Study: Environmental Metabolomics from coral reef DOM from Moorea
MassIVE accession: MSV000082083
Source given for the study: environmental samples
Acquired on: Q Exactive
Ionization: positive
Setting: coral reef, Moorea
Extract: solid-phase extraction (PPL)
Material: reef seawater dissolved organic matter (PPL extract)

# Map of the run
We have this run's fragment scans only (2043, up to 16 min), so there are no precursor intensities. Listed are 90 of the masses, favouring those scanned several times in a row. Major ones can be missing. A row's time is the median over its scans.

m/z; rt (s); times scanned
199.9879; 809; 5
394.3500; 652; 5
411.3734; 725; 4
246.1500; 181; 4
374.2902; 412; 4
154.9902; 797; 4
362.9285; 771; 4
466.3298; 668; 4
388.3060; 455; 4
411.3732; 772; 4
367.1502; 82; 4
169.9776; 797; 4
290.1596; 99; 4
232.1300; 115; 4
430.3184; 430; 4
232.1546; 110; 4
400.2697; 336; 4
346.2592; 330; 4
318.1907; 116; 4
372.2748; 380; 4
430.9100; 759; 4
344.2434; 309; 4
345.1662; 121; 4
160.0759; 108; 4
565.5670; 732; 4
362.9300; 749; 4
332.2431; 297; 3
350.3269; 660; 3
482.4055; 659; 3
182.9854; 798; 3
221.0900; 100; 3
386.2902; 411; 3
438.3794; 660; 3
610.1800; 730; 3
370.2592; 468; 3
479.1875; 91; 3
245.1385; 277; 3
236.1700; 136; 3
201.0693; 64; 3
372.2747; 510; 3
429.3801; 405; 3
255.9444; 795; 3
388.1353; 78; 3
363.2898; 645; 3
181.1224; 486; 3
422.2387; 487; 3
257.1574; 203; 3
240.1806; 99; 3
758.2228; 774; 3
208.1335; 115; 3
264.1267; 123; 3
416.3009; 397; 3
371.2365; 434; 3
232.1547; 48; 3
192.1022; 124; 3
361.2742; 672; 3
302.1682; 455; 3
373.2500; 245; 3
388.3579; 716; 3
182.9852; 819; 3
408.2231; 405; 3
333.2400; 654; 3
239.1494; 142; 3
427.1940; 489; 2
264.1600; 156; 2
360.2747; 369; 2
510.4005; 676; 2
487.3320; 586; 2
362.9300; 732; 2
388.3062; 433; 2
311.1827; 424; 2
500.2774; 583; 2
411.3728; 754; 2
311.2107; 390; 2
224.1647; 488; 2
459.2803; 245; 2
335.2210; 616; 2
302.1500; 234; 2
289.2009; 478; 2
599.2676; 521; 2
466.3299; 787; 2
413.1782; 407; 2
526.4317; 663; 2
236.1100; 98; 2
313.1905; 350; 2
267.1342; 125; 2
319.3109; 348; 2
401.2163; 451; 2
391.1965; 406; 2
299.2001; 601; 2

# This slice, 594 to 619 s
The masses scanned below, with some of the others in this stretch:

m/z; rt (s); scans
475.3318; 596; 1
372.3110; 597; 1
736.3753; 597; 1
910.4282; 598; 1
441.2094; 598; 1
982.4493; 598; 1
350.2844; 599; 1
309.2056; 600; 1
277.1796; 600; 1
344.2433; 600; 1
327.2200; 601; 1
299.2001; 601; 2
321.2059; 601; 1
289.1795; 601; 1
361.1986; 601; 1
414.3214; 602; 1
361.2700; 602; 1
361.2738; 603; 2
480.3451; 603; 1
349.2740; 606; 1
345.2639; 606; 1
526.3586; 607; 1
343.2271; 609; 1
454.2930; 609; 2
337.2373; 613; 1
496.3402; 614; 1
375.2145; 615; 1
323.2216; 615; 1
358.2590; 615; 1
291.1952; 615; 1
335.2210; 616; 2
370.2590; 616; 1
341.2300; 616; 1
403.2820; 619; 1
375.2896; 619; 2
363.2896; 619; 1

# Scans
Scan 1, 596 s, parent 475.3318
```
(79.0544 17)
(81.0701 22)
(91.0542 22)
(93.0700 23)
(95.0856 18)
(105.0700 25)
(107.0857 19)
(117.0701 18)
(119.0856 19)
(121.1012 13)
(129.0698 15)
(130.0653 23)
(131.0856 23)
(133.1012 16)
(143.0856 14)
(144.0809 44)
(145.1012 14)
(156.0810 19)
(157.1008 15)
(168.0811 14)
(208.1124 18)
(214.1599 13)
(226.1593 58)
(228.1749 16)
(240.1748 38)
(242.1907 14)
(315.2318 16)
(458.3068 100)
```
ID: Formula only (level 4): ion C31H43N2O2+; adduct uncertain.
Peaks:
79.0544 C6H7+
81.0701 C6H9+
91.0542 C7H7+
93.0700 C7H9+
95.0856 C7H11+
105.0700 C8H9+
107.0857 C8H11+
117.0701 C9H9+
119.0856 C9H11+
121.1012 C9H13+
129.0698 C10H9+
130.0653 C9H8N+
131.0856 C10H11+
133.1012 C10H13+
143.0856 C11H11+
144.0809 C10H10N+
145.1012 C11H13+
156.0810 C11H10N+
157.1008 C12H13+
168.0811 C12H10N+
208.1124 C15H14N+
214.1599 C15H20N+
226.1593 C16H20N+
228.1749 C16H22N+
240.1748 C17H22N+
242.1907 C17H24N+
315.2318 C21H31O2+
458.3068 C31H40NO2+

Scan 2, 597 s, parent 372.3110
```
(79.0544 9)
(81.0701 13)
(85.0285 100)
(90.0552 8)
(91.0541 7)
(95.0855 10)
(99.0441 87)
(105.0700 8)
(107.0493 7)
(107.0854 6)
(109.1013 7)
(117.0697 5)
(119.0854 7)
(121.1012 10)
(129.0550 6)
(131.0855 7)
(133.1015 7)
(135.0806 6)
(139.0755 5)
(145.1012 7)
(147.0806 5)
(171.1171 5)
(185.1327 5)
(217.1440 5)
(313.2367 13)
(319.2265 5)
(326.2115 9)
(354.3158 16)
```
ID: Best ion formula, uncertain: C21H42NO4+.
Peaks:
79.0544 C6H7+
81.0701 C6H9+
85.0285 C4H5O2+
90.0552 C3H8NO2+
91.0541 C7H7+
95.0855 C7H11+
99.0441 C5H7O2+
105.0700 C8H9+
107.0493 C7H7O+
107.0854 C8H11+
109.1013 C8H13+
117.0697 C9H9+
119.0854 C9H11+
121.1012 C9H13+
129.0550 C6H9O3+
131.0855 C10H11+
133.1015 C10H13+
135.0806 C9H11O+
139.0755 C8H11O2+
145.1012 C11H13+
147.0806 C10H11O+
171.1171 C13H15+
185.1327 C14H17+
217.1440 C11H21O4+
313.2367 C18H33O4+

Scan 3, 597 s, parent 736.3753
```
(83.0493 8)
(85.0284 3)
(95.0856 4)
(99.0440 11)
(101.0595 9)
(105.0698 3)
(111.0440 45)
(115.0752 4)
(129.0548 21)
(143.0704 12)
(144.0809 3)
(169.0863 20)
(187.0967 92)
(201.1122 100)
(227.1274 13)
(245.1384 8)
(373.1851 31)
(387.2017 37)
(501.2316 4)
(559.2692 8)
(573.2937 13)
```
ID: C34H58NO16+; most likely C34H54O16 as [M+NH4]+. No structure assigned. Likely class: Carboxylic acids and derivatives.
Peaks:
83.0493 C5H7O+
99.0440 C5H7O2+
101.0595 C5H9O2+
111.0440 C6H7O2+
129.0548 C6H9O3+
143.0704 C7H11O3+
169.0863 C9H13O3+
187.0967 C9H15O4+
201.1122 C10H17O4+
227.1274 C12H19O4+
245.1384 C12H21O5+
373.1851 C18H29O8+
387.2017 C19H31O8+

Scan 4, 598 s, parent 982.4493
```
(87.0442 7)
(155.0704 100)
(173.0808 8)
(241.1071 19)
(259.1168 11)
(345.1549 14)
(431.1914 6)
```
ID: C44H72NO23+; most likely C44H68O23 as [M+NH4]+. No structure assigned.
Peaks:
87.0442 C4H7O2+
155.0704 C8H11O3+
173.0808 C8H13O4+
241.1071 C12H17O5+
259.1168 C12H19O6+
345.1549 C16H25O8+
431.1914 C20H31O10+
Ranked candidates for C44H68O23 [M+NH4]+:
CC(O)CC(=O)OC(C)CC(=O)OC(C)CC(=O)OC(C)CC(=O)OC(C)CC(=O)OC(C)CC(=O)OC(C)CC(=O)OC(C)CC(=O)OC(C)CC(=O)OC(C)CC(=O)OC(C)CC(=O)O (in silico) 0.20
none of these 0.80

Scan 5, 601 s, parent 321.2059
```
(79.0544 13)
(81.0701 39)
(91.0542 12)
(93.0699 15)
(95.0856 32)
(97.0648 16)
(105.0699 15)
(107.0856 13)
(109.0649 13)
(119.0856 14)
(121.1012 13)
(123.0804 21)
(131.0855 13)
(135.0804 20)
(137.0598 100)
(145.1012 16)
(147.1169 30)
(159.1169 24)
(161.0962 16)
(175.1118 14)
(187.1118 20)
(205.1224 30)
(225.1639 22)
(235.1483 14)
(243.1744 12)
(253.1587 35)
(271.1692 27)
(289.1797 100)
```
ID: Composition C19H29O4+; not identified further.
Peaks:
79.0544 C6H7+
81.0701 C6H9+
91.0542 C7H7+
93.0699 C7H9+
95.0856 C7H11+
97.0648 C6H9O+
105.0699 C8H9+
107.0856 C8H11+
109.0649 C7H9O+
119.0856 C9H11+
121.1012 C9H13+
123.0804 C8H11O+
131.0855 C10H11+
135.0804 C9H11O+
137.0598 C8H9O2+
145.1012 C11H13+
147.1169 C11H15+
159.1169 C12H15+
161.0962 C11H13O+
175.1118 C12H15O+
187.1118 C13H15O+
205.1224 C13H17O2+
225.1639 C17H21+
235.1483 C18H19+
243.1744 C17H23O+
253.1587 C18H21O+
271.1692 C18H23O2+
289.1797 C18H25O3+

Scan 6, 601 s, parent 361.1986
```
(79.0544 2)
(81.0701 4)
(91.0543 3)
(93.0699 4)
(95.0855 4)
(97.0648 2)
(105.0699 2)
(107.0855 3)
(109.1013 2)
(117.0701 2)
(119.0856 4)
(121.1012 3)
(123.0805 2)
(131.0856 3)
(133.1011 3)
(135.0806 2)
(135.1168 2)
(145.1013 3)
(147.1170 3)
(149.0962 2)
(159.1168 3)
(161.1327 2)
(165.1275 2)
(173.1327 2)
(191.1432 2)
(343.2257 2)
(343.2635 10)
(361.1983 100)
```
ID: Small ions: 173.1327 C13H17+, 165.1275 C11H17O+, 161.1327 C12H17+, 159.1168 C12H15+, 149.0962 C10H13O+, 147.1170 C11H15+, 145.1013 C11H13+, 135.1168 C10H15+, 135.0806 C9H11O+, 133.1011 C10H13+, 131.0856 C10H11+, 123.0805 C8H11O+, 121.1012 C9H13+, 119.0856 C9H11+, 117.0701 C9H9+, 109.1013 C8H13+, 107.0855 C8H11+, 105.0699 C8H9+, 97.0648 C6H9O+, 95.0855 C7H11+, 93.0699 C7H9+, 91.0543 C7H7+, 81.0701 C6H9+, 79.0544 C6H7+. Possible markers: 91.0543 (benzyl or tropylium).

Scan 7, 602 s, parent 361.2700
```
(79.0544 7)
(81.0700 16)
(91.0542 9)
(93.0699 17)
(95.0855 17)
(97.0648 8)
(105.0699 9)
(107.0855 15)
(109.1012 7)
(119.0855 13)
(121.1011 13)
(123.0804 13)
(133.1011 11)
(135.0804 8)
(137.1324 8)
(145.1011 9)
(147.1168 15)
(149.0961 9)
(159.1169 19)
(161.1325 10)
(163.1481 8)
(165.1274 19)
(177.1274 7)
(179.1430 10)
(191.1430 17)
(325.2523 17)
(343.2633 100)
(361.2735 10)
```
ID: Small ions: 165.1274 C11H17O+, 163.1481 C12H19+, 161.1325 C12H17+, 159.1169 C12H15+, 149.0961 C10H13O+, 147.1168 C11H15+, 145.1011 C11H13+, 137.1324 C10H17+, 135.0804 C9H11O+, 133.1011 C10H13+, 123.0804 C8H11O+, 121.1011 C9H13+, 119.0855 C9H11+, 109.1012 C8H13+, 107.0855 C8H11+, 105.0699 C8H9+, 97.0648 C6H9O+, 95.0855 C7H11+, 93.0699 C7H9+, 91.0542 C7H7+, 81.0700 C6H9+, 79.0544 C6H7+.

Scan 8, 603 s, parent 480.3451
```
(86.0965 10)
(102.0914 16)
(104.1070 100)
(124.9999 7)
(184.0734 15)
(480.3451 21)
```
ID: Composition C24H51NO6P+; not identified further. Likely class: Glycerophospholipids.
Peaks:
86.0965 C5H12N+
102.0914 C5H12NO+
104.1070 C5H14NO+
124.9999 C2H6O4P+
184.0734 C5H15NO4P+
480.3451 C24H51NO6P+ (precursor)

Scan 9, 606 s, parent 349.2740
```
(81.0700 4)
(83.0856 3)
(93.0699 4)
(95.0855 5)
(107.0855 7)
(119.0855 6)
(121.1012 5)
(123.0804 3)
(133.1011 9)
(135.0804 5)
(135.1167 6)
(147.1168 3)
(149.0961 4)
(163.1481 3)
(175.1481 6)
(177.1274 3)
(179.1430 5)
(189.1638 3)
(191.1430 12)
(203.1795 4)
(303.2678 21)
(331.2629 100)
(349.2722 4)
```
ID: Composition C22H37O3+; not identified further.
Peaks:
95.0855 C7H11+
107.0855 C8H11+
119.0855 C9H11+
121.1012 C9H13+
133.1011 C10H13+
135.0804 C9H11O+
135.1167 C10H15+
149.0961 C10H13O+
175.1481 C13H19+
179.1430 C12H19O+
191.1430 C13H19O+
203.1795 C15H23+
303.2678 C21H35O+
331.2629 C22H35O2+
349.2722 C22H37O3+ (precursor)
Ranked candidates for C22H36O3 [M+H]+:
CC=Cc1oc(CCCCCCCCCCCCC(=O)O)c(C)c1C (in silico) 0.06
CCCC=Cc1oc(CCCCCCCCCCC(=O)O)c(C)c1C 0.06
none of these 0.88

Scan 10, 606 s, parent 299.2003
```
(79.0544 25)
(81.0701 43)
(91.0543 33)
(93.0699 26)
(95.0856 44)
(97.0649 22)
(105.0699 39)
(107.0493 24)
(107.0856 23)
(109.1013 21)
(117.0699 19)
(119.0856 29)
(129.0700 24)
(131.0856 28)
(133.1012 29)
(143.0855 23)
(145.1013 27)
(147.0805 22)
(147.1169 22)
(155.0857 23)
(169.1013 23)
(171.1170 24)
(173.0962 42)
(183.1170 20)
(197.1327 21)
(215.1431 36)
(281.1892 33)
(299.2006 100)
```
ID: Composition C20H27O2+; not identified further.
Peaks:
79.0544 C6H7+
81.0701 C6H9+
91.0543 C7H7+
93.0699 C7H9+
95.0856 C7H11+
97.0649 C6H9O+
105.0699 C8H9+
107.0493 C7H7O+
107.0856 C8H11+
109.1013 C8H13+
117.0699 C9H9+
119.0856 C9H11+
129.0700 C10H9+
131.0856 C10H11+
133.1012 C10H13+
143.0855 C11H11+
145.1013 C11H13+
147.0805 C10H11O+
147.1169 C11H15+
155.0857 C12H11+
169.1013 C13H13+
171.1170 C13H15+
173.0962 C12H13O+
183.1170 C14H15+
197.1327 C15H17+
215.1431 C15H19O+
281.1892 C20H25O+
299.2006 C20H27O2+ (precursor)

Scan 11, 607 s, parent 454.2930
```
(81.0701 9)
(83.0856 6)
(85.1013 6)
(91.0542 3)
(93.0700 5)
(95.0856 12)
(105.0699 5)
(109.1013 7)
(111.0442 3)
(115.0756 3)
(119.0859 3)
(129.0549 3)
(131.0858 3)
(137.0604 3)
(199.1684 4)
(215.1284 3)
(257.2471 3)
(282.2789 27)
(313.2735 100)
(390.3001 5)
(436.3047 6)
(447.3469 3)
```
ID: LPE 16:0, C21H44NO7P, [M+H]+; lysophosphatidylethanolamine by its class-specific fragments. Branching and the place of the chain on the backbone are not determined.
Peaks:
81.0701 C6H9+
83.0856 C6H11+
85.1013 C6H13+
93.0700 C7H9+
95.0856 C7H11+
105.0699 C8H9+
109.1013 C8H13+
199.1684 C12H23O2+
282.2789 C18H36NO+
313.2735 C19H37O3+

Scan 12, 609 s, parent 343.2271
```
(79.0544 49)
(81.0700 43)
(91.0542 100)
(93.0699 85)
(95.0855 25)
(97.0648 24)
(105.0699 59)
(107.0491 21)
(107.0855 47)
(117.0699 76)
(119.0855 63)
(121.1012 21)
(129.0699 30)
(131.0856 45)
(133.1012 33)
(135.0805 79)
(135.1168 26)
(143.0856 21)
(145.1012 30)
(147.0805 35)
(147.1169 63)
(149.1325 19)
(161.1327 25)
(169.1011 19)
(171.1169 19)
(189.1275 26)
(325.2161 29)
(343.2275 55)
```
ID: Composition C22H31O3+; not identified further.
Peaks:
79.0544 C6H7+
81.0700 C6H9+
91.0542 C7H7+
93.0699 C7H9+
95.0855 C7H11+
97.0648 C6H9O+
105.0699 C8H9+
107.0491 C7H7O+
107.0855 C8H11+
117.0699 C9H9+
119.0855 C9H11+
121.1012 C9H13+
129.0699 C10H9+
131.0856 C10H11+
133.1012 C10H13+
135.0805 C9H11O+
135.1168 C10H15+
143.0856 C11H11+
145.1012 C11H13+
147.0805 C10H11O+
147.1169 C11H15+
149.1325 C11H17+
161.1327 C12H17+
169.1011 C13H13+
171.1169 C13H15+
189.1275 C13H17O+
325.2161 C22H29O2+
343.2275 C22H31O3+ (precursor)

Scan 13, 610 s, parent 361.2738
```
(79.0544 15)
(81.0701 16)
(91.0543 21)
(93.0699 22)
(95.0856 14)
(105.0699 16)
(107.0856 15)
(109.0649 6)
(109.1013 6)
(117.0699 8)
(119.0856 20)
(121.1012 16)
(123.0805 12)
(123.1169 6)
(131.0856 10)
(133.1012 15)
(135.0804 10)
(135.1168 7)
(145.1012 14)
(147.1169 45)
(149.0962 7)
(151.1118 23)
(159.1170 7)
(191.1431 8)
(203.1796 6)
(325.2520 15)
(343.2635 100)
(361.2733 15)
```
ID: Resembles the [M+H]+ spectrum of 8-[3-oxo-2-[(E)-pent-2-enyl]cyclopenten-1-yl]octanoic acid (CCC=CCC1=C(CCCCCCCC(=O)O)CCC1=O, m/z 293.2111); the precursor differs by +C5H8. So [M+H]+ of C23H36O3. The formula is firmer than the structure.
Peaks:
79.0544 C6H7+
81.0701 C6H9+
91.0543 C7H7+
93.0699 C7H9+
95.0856 C7H11+
105.0699 C8H9+
107.0856 C8H11+
109.0649 C7H9O+
109.1013 C8H13+
117.0699 C9H9+
119.0856 C9H11+
121.1012 C9H13+
123.0805 C8H11O+
131.0856 C10H11+
133.1012 C10H13+
135.0804 C9H11O+
135.1168 C10H15+
145.1012 C11H13+
147.1169 C11H15+
149.0962 C10H13O+
159.1170 C12H15+
191.1431 C13H19O+
203.1796 C15H23+
325.2520 C23H33O+
343.2635 C23H35O2+
361.2733 C23H37O3+ (precursor)

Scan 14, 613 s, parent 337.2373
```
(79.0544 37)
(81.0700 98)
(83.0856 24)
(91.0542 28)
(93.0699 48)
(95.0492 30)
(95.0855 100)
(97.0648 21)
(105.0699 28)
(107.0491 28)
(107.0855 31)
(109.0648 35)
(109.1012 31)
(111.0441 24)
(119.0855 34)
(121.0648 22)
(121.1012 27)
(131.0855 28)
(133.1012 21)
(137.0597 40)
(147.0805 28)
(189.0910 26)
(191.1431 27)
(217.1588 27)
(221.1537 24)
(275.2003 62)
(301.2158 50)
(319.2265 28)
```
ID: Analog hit: 8-[3-oxo-2-[(E)-pent-2-enyl]cyclopenten-1-yl]octanoic acid | CCC=CCC1=C(CCCCCCCC(=O)O)CCC1=O | [M+H]+ | delta +44.0262 | +C2H4O. So [M+H]+ of C20H32O4. Treat the relationship as a lead only.
Peaks:
79.0544 C6H7+
81.0700 C6H9+
91.0542 C7H7+
93.0699 C7H9+
95.0492 C6H7O+
95.0855 C7H11+
97.0648 C6H9O+
105.0699 C8H9+
107.0491 C7H7O+
107.0855 C8H11+
109.0648 C7H9O+
109.1012 C8H13+
119.0855 C9H11+
121.0648 C8H9O+
121.1012 C9H13+
131.0855 C10H11+
133.1012 C10H13+
147.0805 C10H11O+
191.1431 C13H19O+
217.1588 C15H21O+
221.1537 C14H21O2+
275.2003 C18H27O2+
301.2158 C20H29O2+
319.2265 C20H31O3+

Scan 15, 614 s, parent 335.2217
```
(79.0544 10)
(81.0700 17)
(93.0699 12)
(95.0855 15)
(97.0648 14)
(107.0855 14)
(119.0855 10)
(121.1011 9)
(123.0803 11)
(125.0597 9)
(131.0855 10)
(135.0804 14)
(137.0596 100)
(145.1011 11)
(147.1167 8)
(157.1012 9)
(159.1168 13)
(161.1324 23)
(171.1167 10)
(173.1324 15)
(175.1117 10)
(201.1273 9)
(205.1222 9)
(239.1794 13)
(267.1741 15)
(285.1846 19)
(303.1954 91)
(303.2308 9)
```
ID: Composition C20H31O4+; not identified further.
Peaks:
79.0544 C6H7+
81.0700 C6H9+
93.0699 C7H9+
95.0855 C7H11+
97.0648 C6H9O+
107.0855 C8H11+
119.0855 C9H11+
121.1011 C9H13+
123.0803 C8H11O+
125.0597 C7H9O2+
131.0855 C10H11+
135.0804 C9H11O+
137.0596 C8H9O2+
145.1011 C11H13+
147.1167 C11H15+
157.1012 C12H13+
159.1168 C12H15+
161.1324 C12H17+
171.1167 C13H15+
173.1324 C13H17+
175.1117 C12H15O+
201.1273 C14H17O+
205.1222 C13H17O2+
239.1794 C18H23+
267.1741 C19H23O+
285.1846 C19H25O2+
303.1954 C19H27O3+

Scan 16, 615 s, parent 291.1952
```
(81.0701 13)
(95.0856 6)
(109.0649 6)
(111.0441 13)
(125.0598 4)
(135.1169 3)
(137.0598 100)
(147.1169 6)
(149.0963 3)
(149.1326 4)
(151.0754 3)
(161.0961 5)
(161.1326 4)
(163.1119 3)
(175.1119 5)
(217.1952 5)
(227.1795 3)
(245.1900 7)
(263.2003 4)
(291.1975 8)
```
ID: Composition C18H27O3+; not identified further.
Peaks:
81.0701 C6H9+
95.0856 C7H11+
109.0649 C7H9O+
111.0441 C6H7O2+
137.0598 C8H9O2+
147.1169 C11H15+
161.0961 C11H13O+
175.1119 C12H15O+
217.1952 C16H25+
245.1900 C17H25O+
291.1975 C18H27O3+ (precursor)

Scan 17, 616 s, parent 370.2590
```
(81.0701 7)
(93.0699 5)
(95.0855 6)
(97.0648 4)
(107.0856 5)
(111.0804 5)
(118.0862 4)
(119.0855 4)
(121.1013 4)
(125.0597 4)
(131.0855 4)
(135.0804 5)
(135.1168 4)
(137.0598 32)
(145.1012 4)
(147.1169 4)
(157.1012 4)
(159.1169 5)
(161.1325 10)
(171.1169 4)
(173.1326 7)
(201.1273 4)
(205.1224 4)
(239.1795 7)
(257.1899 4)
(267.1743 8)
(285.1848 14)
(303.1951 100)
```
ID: C20H36NO5+; most likely C20H32O5 as [M+NH4]+. No structure assigned.
Peaks:
81.0701 C6H9+
93.0699 C7H9+
95.0855 C7H11+
97.0648 C6H9O+
107.0856 C8H11+
111.0804 C7H11O+
121.1013 C9H13+
131.0855 C10H11+
135.0804 C9H11O+
137.0598 C8H9O2+
145.1012 C11H13+
157.1012 C12H13+
159.1169 C12H15+
161.1325 C12H17+
171.1169 C13H15+
173.1326 C13H17+
239.1795 C18H23+
257.1899 C18H25O+
267.1743 C19H23O+
285.1848 C19H25O2+
303.1951 C19H27O3+

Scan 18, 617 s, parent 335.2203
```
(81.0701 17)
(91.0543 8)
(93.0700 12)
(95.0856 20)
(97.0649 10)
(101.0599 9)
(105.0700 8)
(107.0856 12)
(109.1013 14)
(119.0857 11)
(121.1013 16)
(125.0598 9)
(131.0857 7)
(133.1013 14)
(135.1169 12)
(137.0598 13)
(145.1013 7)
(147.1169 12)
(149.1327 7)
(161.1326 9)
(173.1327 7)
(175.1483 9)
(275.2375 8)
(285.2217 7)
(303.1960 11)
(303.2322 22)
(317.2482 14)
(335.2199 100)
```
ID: Comes out with scan 17, and together they fit one molecule, C20H32O5, as [M+NH4]+ there and [M+H-H2O]+ here. The ion is then C20H31O4+.
Peaks:
81.0701 C6H9+
91.0543 C7H7+
93.0700 C7H9+
95.0856 C7H11+
97.0649 C6H9O+
105.0700 C8H9+
107.0856 C8H11+
109.1013 C8H13+
119.0857 C9H11+
121.1013 C9H13+
131.0857 C10H11+
133.1013 C10H13+
135.1169 C10H15+
137.0598 C8H9O2+
145.1013 C11H13+
147.1169 C11H15+
149.1327 C11H17+
161.1326 C12H17+
173.1327 C13H17+
175.1483 C13H19+
335.2199 C20H31O4+ (precursor)

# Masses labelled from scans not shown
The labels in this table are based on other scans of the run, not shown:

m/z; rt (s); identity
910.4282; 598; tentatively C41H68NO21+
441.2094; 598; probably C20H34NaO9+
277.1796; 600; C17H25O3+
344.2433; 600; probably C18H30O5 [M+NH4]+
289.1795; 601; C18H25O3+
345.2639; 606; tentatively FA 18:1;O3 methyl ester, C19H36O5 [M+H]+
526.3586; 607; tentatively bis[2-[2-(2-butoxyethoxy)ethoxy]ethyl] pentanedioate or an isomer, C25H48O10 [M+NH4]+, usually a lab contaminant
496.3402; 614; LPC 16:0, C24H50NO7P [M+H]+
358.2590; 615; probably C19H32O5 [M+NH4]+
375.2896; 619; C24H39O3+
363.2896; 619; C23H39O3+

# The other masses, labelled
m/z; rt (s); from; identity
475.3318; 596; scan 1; C31H43N2O2+
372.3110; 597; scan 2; tentatively C21H42NO4+
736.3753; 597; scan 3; probably C34H54O16 [M+NH4]+
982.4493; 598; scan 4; probably C44H68O23 [M+NH4]+
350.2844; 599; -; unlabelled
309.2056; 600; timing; probably [M+H-H2O]+ of the molecule that gives 344.2433 (C18H30O5)
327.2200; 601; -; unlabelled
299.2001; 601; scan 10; C20H27O2+
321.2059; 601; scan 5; C19H29O4+
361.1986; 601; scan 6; unlabelled
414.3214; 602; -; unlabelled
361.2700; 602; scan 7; unlabelled
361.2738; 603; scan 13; probably C23H36O3 [M+H]+
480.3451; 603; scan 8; C24H51NO6P+
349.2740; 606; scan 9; C22H37O3+
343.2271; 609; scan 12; C22H31O3+
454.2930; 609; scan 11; LPE 16:0, C21H44NO7P [M+H]+
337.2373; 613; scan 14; probably C20H32O4 [M+H]+
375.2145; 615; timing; probably [M+Na]+ of the molecule that gives 370.2590 (C20H32O5)
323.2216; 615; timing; probably [M+H-H2O]+ of the molecule that gives 358.2590 (C19H32O5)
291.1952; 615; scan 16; C18H27O3+
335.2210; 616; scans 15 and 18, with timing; probably [M+H-H2O]+ of the molecule that gives 370.2590 (C20H32O5)
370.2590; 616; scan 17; probably C20H32O5 [M+NH4]+
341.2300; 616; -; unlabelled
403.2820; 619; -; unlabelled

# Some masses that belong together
- At 600 s, 2 masses probably come from one molecule, C18H30O5: 344.2433 [M+NH4]+ and 309.2056 [M+H-H2O]+.
- At 615 s, 2 masses probably come from one molecule, C19H32O5: 358.2590 [M+NH4]+ and 323.2216 [M+H-H2O]+.
- At 616 s, 3 masses probably come from one molecule, C20H32O5: 370.2590 [M+NH4]+, 375.2145 [M+Na]+ and 335.2210 [M+H-H2O]+.